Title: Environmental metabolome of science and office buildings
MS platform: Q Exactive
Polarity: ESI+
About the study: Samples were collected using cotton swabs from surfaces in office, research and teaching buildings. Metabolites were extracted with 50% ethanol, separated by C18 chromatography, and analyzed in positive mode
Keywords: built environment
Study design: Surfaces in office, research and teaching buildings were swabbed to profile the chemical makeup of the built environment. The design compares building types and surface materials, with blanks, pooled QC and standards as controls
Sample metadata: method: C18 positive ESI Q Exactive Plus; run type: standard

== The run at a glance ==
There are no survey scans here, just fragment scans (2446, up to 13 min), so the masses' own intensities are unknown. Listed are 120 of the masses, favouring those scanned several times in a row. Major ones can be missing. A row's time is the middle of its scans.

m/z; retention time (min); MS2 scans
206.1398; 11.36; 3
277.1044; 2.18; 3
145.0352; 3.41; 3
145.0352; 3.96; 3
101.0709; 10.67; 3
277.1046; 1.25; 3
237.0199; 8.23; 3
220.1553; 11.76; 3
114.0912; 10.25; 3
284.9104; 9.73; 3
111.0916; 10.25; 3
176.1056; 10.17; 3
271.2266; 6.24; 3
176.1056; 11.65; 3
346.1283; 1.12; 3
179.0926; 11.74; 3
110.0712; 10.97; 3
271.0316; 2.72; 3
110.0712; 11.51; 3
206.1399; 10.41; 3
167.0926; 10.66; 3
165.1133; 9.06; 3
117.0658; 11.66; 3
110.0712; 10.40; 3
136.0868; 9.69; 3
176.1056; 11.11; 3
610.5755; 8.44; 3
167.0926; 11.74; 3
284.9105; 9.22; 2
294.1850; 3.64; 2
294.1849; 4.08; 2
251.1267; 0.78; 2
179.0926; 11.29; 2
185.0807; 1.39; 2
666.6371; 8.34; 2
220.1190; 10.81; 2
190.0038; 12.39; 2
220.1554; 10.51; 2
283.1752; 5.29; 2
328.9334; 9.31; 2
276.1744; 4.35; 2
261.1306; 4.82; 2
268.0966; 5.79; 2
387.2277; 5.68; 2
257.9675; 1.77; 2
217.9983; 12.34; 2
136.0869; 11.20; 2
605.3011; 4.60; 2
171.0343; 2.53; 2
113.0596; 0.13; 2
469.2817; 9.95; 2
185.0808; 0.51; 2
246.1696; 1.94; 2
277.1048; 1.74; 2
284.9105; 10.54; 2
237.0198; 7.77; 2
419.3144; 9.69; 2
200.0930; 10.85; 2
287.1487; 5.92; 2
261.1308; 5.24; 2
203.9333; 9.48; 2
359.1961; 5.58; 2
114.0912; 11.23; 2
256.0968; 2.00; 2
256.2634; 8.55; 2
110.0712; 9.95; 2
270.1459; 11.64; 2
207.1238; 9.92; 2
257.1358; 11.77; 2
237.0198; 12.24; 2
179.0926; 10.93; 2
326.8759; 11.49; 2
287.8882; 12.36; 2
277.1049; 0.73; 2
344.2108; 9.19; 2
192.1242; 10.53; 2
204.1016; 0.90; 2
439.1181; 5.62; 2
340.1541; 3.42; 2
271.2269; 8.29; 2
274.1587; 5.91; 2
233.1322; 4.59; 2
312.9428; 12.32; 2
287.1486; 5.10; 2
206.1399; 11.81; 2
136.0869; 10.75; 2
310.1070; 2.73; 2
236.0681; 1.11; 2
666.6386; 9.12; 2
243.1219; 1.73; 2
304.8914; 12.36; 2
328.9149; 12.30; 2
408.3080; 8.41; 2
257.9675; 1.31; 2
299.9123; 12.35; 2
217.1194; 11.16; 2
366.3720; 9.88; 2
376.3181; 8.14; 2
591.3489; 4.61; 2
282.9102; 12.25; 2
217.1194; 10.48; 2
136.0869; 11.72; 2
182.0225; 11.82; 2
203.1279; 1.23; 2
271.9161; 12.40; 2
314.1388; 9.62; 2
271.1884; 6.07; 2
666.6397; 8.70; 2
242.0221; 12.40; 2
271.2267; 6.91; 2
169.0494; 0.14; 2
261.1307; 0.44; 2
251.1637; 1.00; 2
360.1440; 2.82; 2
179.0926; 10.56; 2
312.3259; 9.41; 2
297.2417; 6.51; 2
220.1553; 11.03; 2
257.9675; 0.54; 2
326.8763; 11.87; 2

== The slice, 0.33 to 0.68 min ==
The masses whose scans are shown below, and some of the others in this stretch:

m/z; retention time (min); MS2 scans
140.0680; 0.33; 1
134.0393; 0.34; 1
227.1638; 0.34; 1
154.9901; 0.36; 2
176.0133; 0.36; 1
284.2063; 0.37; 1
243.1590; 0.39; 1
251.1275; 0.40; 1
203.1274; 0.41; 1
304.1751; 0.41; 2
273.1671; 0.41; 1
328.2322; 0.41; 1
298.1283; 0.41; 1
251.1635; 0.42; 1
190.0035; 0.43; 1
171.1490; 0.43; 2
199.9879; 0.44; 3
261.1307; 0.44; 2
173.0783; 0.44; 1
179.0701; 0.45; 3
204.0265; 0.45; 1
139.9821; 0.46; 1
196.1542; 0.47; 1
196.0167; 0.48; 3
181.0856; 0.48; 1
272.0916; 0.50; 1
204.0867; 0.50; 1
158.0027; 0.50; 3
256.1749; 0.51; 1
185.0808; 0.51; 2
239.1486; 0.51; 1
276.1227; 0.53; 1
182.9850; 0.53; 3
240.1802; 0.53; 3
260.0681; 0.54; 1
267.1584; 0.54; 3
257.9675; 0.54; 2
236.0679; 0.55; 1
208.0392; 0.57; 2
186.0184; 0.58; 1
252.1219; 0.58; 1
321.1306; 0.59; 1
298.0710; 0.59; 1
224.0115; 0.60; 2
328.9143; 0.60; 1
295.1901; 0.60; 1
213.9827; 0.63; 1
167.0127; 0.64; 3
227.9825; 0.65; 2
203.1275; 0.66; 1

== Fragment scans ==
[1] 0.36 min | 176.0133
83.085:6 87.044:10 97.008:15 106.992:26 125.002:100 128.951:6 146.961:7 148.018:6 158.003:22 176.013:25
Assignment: Neutral losses: H2O to 158.003.

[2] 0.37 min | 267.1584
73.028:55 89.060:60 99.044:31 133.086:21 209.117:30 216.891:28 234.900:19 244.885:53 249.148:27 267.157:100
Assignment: Neutral losses: H2O to 249.148. Low-mass fragments fit 133.086 C6H13O3+, 99.044 C5H7O2+, 89.060 C4H9O2+, 73.028 C3H5O2+. Possible markers: 133.086 (polyethylene glycol unit), 89.060 (polyethylene glycol unit).

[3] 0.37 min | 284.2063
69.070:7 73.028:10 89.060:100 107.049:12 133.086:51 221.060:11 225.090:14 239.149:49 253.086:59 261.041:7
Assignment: C12H30NO6+; most likely C12H26O6 as [M+NH4]+. No structure assigned.
Fragment ions: 239.149 C10H23O6+ (loss of C2H7N); 133.086 C6H13O3+; 107.049 C7H7O+; 89.060 C4H9O2+; 73.028 C3H5O2+; 69.070 C5H9+

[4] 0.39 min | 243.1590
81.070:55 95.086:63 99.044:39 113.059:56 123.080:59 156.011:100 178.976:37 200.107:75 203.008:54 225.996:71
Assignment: Ion formula probably C13H23O4+. This scan alone may not settle the call.
Fragment ions: 123.080 C8H11O+; 113.059 C6H9O2+; 99.044 C5H7O2+; 95.086 C7H11+; 81.070 C6H9+

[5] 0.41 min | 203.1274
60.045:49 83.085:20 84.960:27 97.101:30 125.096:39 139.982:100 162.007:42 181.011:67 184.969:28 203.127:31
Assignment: C10H19O4+; most likely C10H18O4 as [M+H]+. No structure assigned.

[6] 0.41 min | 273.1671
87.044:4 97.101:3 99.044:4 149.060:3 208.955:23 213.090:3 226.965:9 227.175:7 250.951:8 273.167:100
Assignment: Low-mass fragments fit 97.101 C7H13+.

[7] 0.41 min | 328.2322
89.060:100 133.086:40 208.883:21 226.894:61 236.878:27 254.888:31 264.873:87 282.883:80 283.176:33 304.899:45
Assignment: Ion formula probably C14H34NO7+. Much of the strong signal is not assigned to this ion.

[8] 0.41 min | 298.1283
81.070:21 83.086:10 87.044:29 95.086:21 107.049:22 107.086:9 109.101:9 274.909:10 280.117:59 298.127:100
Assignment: Ion formula C14H20NO6+; adduct and structure open.
Fragment ions: 298.127 precursor; 280.117 C14H18NO5+ (loss of H2O); 109.101 C8H13+; 107.086 C8H11+; 107.049 C7H7O+; 95.086 C7H11+; 87.044 C4H7O2+; 83.086 C6H11+; 81.070 C6H9+

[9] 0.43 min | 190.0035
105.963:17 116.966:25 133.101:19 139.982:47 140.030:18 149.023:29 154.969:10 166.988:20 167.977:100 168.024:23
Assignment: Unassigned.

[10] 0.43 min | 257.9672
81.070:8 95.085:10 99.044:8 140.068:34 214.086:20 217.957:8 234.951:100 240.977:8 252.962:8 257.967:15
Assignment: Reads as inorganic or metal-containing ion. This scan alone may not settle the call.

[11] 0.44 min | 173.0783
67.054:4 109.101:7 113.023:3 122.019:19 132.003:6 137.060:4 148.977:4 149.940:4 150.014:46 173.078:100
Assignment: Ion formula C6H14NaO4+; adduct and structure open. Another ion of the same compound would help confirm this.

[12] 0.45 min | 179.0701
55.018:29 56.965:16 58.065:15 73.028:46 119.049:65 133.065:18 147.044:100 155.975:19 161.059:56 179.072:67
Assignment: Neutral losses: H2O to 161.059, CH4O to 147.044, CH2O2 to 133.065, C2H4O2 to 119.049. Low-mass fragments fit 73.028 C3H5O2+, 58.065 C3H8N+, 55.018 C3H3O+.

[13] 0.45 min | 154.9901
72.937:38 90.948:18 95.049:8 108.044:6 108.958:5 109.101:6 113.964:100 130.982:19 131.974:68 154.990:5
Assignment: Reads as inorganic or metal-containing ion.

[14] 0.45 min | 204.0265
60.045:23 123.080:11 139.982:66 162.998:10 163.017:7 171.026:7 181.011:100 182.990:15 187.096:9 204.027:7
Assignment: Low-mass fragments fit 60.045 C2H6NO+.

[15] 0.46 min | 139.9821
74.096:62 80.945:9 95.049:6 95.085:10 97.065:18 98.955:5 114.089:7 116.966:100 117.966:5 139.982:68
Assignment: Reads as inorganic or metal-containing ion. This scan alone may not settle the call.

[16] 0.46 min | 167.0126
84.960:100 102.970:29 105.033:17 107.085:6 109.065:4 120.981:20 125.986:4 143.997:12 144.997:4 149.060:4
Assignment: Reads as inorganic or metal-containing ion. This scan alone may not settle the call.

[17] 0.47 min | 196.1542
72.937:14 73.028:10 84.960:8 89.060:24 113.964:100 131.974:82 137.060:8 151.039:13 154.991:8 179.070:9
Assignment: Ion formula C8H22NO4+; adduct and structure open. This scan alone may not settle the call. Much of the strong signal is not assigned to this ion.

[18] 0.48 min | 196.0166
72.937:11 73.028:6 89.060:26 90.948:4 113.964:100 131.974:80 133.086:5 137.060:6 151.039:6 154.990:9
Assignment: Likely iron adduct ion: FeC6H10N3O+.

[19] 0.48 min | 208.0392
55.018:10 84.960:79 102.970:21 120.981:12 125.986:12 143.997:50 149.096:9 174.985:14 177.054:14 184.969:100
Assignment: Likely calcium adduct ion: CaC7H10N3O2+. This scan alone may not settle the call.

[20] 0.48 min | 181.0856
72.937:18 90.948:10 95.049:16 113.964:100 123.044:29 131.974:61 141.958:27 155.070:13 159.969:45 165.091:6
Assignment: Ion formula C10H13O3+; adduct and structure open. Much of the strong signal is not assigned to this ion.

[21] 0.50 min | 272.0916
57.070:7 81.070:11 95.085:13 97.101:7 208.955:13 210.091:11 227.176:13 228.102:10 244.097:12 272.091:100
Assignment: Ion formula probably C15H14NO4+. This spectrum alone may not be enough to confirm it.

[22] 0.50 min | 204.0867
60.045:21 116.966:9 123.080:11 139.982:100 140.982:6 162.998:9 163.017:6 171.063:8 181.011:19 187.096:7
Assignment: Ion formula C8H14NO5+; adduct and structure open. This scan alone may not settle the call. Much of the strong signal is not assigned to this ion.

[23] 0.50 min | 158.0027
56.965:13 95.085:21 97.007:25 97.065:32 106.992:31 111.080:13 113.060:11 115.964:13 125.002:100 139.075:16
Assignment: Unassigned.

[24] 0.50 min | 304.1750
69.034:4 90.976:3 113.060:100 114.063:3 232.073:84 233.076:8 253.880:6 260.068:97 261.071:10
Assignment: C14H26NO6+; most likely C14H22O6 as [M+NH4]+. No structure assigned. Much of the strong signal is not assigned to this ion.

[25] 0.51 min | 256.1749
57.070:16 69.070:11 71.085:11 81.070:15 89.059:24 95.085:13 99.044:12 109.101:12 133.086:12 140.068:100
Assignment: C10H26NO6+; most likely C10H22O6 as [M+NH4]+. No structure assigned.
Fragment ions: 133.086 C6H13O3+; 109.101 C8H13+; 99.044 C5H7O2+; 95.085 C7H11+; 89.059 C4H9O2+; 81.070 C6H9+; 71.085 C5H11+; 69.070 C5H9+; 57.070 C4H9+
Structure candidates for C10H22O6 [M+NH4]+, most likely first: 10% pentaethylene glycol, OCCOCCOCCOCCOCCO; 90% none of these

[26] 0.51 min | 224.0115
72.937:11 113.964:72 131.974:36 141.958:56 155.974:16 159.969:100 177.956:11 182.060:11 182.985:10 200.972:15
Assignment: Reads as inorganic or metal-containing ion.

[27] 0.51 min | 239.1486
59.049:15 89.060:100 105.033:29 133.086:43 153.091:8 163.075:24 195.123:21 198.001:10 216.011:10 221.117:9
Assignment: Likely pentaethylene glycol, OCCOCCOCCOCCOCCO or a close isomer (C10H22O6, [M+H]+). Likely class: Organooxygen compounds.
Fragment ions: 195.123 C8H19O5+ (loss of C2H4O); 153.091 C9H13O2+; 133.086 C6H13O3+; 105.033 C7H5O+; 89.060 C4H9O2+; 59.049 C3H7O+
Structure candidates for C10H22O6 [M+H]+, most likely first: 39% pentaethylene glycol, OCCOCCOCCOCCOCCO; 61% none of these

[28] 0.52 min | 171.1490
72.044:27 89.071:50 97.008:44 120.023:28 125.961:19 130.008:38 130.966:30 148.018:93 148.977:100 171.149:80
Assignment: Ion formula C9H19N2O+; adduct and structure open. This scan alone may not settle the call. Much of the strong signal is not assigned to this ion.

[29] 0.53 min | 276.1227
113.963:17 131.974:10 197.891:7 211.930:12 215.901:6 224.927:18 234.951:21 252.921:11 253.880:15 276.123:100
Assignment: No annotation.

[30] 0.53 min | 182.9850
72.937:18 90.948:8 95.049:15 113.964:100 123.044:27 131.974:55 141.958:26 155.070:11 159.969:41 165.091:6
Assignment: Likely iron adduct ion: FeC5H7N2O2+.

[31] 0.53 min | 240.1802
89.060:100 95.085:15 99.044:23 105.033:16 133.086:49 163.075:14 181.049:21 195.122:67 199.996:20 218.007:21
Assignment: Likely 3,6,9,12-Tetraoxatetradecan-1-ol, CCOCCOCCOCCOCCO (C10H22O5, [M+NH4]+). Likely class: Organooxygen compounds. This scan alone may not settle the call.
Fragment ions: 195.122 C8H19O5+ (loss of C2H7N); 99.044 C5H7O2+; 95.085 C7H11+; 89.060 C4H9O2+
Structure candidates for C10H22O5 [M+NH4]+, most likely first: 72% 3,6,9,12-Tetraoxatetradecan-1-ol, CCOCCOCCOCCOCCO; 28% none of these

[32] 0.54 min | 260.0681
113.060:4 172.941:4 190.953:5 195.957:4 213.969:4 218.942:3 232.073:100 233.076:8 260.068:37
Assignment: Ion formula probably C12H15KNO3+. Another ion of the same compound would help confirm this.
Fragment ions: 260.068 precursor; 232.073 C11H15KNO2+ (loss of CO); 113.060 C6H9O2+

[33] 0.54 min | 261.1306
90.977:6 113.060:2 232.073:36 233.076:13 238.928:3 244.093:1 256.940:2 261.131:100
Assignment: Comes out with scan 25, and together they fit one molecule, C10H22O6, as [M+NH4]+ there and [M+Na]+ here. So this ion is probably C10H22NaO6+.

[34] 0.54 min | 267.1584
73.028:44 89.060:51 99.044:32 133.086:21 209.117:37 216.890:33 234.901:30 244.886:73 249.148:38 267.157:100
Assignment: Neutral losses: H2O to 249.148. Low-mass fragments fit 133.086 C6H13O3+, 99.044 C5H7O2+, 89.060 C4H9O2+, 73.028 C3H5O2+. Possible markers: 133.086 (polyethylene glycol unit), 89.060 (polyethylene glycol unit).

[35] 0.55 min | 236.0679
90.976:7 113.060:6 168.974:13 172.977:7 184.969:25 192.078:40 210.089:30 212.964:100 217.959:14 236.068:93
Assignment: Ion formula probably C10H15KNO3+. Another ion of the same compound would help confirm this.

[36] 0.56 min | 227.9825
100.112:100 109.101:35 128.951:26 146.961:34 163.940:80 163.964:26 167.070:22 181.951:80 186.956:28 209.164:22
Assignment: Likely iron adduct ion: FeC6H8N2O4+.

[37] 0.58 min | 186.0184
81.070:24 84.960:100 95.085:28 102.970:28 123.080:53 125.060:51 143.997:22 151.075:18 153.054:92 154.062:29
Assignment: Unknown.

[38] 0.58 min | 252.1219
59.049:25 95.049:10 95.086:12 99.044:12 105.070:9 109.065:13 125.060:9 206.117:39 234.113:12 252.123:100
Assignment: Ion formula probably C12H15N5Na+. Another ion of the same compound would help confirm this.

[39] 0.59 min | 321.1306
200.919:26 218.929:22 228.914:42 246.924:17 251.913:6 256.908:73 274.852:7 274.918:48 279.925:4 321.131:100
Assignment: Ion formula probably C15H22NaO6+. This scan alone may not settle the call. Much of the strong signal is not assigned to this ion.

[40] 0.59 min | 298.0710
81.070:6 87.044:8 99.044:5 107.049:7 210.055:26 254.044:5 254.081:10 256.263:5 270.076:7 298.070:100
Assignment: Ion formula probably C16H12NO5+.
Fragment ions: 298.070 precursor; 270.076 C15H12NO4+ (loss of CO); 254.081 C15H12NO3+ (loss of CO2); 254.044 C14H8NO4+ (loss of C2H4O); 210.055 C13H8NO2+ (loss of C3H4O3); 107.049 C7H7O+

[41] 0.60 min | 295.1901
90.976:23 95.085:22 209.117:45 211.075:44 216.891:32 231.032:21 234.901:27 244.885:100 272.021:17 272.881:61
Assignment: Ion formula C17H27O4+; adduct and structure open. Much of the strong signal is not assigned to this ion.

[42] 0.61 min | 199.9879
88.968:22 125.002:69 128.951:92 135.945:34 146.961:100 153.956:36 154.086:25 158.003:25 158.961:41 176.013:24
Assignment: Likely iron adduct ion: FeC5H8N2O3+.

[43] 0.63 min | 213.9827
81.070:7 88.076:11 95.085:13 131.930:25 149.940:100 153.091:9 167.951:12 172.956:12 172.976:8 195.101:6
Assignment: Reads as inorganic or metal-containing ion. This scan alone may not settle the call.

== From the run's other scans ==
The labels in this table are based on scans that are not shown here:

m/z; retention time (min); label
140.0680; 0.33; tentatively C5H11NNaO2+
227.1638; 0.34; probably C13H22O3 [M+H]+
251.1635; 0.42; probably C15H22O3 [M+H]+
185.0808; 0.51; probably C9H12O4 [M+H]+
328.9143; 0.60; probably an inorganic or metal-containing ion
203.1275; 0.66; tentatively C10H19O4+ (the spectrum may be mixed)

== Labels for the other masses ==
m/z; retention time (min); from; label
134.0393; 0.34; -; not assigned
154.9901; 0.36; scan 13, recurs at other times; probably an inorganic or metal-containing ion (perhaps background, or a peak's tail)
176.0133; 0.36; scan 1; not assigned
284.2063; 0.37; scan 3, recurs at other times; probably C12H26O6 [M+NH4]+ (perhaps background, or a peak's tail)
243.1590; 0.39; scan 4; tentatively C13H23O4+
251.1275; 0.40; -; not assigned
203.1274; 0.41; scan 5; probably C10H18O4 [M+H]+
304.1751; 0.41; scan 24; probably C14H22O6 [M+NH4]+ (the spectrum may be mixed)
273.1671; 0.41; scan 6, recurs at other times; not assigned (perhaps background, or a peak's tail)
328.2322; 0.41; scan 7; tentatively C14H34NO7+ (the spectrum may be mixed)
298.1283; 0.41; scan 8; C14H20NO6+
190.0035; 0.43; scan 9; not assigned
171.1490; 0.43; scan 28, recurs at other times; probably C9H19N2O+ (the spectrum may be mixed) (perhaps background, or a peak's tail)
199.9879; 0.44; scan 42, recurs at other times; probably an iron adduct ion (perhaps background, or a peak's tail)
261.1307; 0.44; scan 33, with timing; probably [M+Na]+ of the molecule that gives 256.1749 (C10H22O6)
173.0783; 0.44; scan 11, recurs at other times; probably C6H14NaO4+ (perhaps background, or a peak's tail)
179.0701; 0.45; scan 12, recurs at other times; not assigned (perhaps background, or a peak's tail)
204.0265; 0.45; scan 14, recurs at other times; not assigned (perhaps background, or a peak's tail)
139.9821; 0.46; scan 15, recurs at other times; probably an inorganic or metal-containing ion (perhaps background, or a peak's tail)
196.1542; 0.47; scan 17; probably C8H22NO4+ (the spectrum may be mixed)
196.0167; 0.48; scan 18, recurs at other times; probably an iron adduct ion (perhaps background, or a peak's tail)
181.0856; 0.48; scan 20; probably C10H13O3+ (the spectrum may be mixed)
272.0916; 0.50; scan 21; tentatively C15H14NO4+
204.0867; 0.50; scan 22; probably C8H14NO5+ (the spectrum may be mixed)
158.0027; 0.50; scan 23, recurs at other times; not assigned (perhaps background, or a peak's tail)
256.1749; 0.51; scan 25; probably C10H22O6 [M+NH4]+
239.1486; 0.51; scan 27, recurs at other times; likely pentaethylene glycol or an isomer, C10H22O6 [M+H]+, usually a lab contaminant (perhaps background, or a peak's tail)
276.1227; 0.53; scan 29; not assigned
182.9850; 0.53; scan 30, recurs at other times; probably an iron adduct ion (perhaps background, or a peak's tail)
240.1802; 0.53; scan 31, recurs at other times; likely 3,6,9,12-Tetraoxatetradecan-1-ol, C10H22O5 [M+NH4]+, usually a lab contaminant (perhaps background, or a peak's tail)
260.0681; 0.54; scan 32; tentatively C12H15KNO3+
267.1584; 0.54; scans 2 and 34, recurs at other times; not assigned (perhaps background, or a peak's tail)
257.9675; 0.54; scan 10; probably an inorganic or metal-containing ion
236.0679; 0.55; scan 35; tentatively C10H15KNO3+
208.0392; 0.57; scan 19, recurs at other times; probably a calcium adduct ion (perhaps background, or a peak's tail)
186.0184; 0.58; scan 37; not assigned
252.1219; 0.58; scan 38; tentatively C12H15N5Na+
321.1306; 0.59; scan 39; tentatively C15H22NaO6+ (the spectrum may be mixed)
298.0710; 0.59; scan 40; tentatively C16H12NO5+
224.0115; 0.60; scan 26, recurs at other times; probably an inorganic or metal-containing ion (perhaps background, or a peak's tail)
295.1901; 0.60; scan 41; probably C17H27O4+ (the spectrum may be mixed)
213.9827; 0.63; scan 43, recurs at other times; probably an inorganic or metal-containing ion (perhaps background, or a peak's tail)
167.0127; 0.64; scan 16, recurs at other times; probably an inorganic or metal-containing ion (perhaps background, or a peak's tail)
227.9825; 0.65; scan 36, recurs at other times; probably an iron adduct ion (perhaps background, or a peak's tail)

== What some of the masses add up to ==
- At 0.51 min, 2 masses probably come from one molecule, C10H22O6: 256.1749 [M+NH4]+ and 261.1307 [M+Na]+.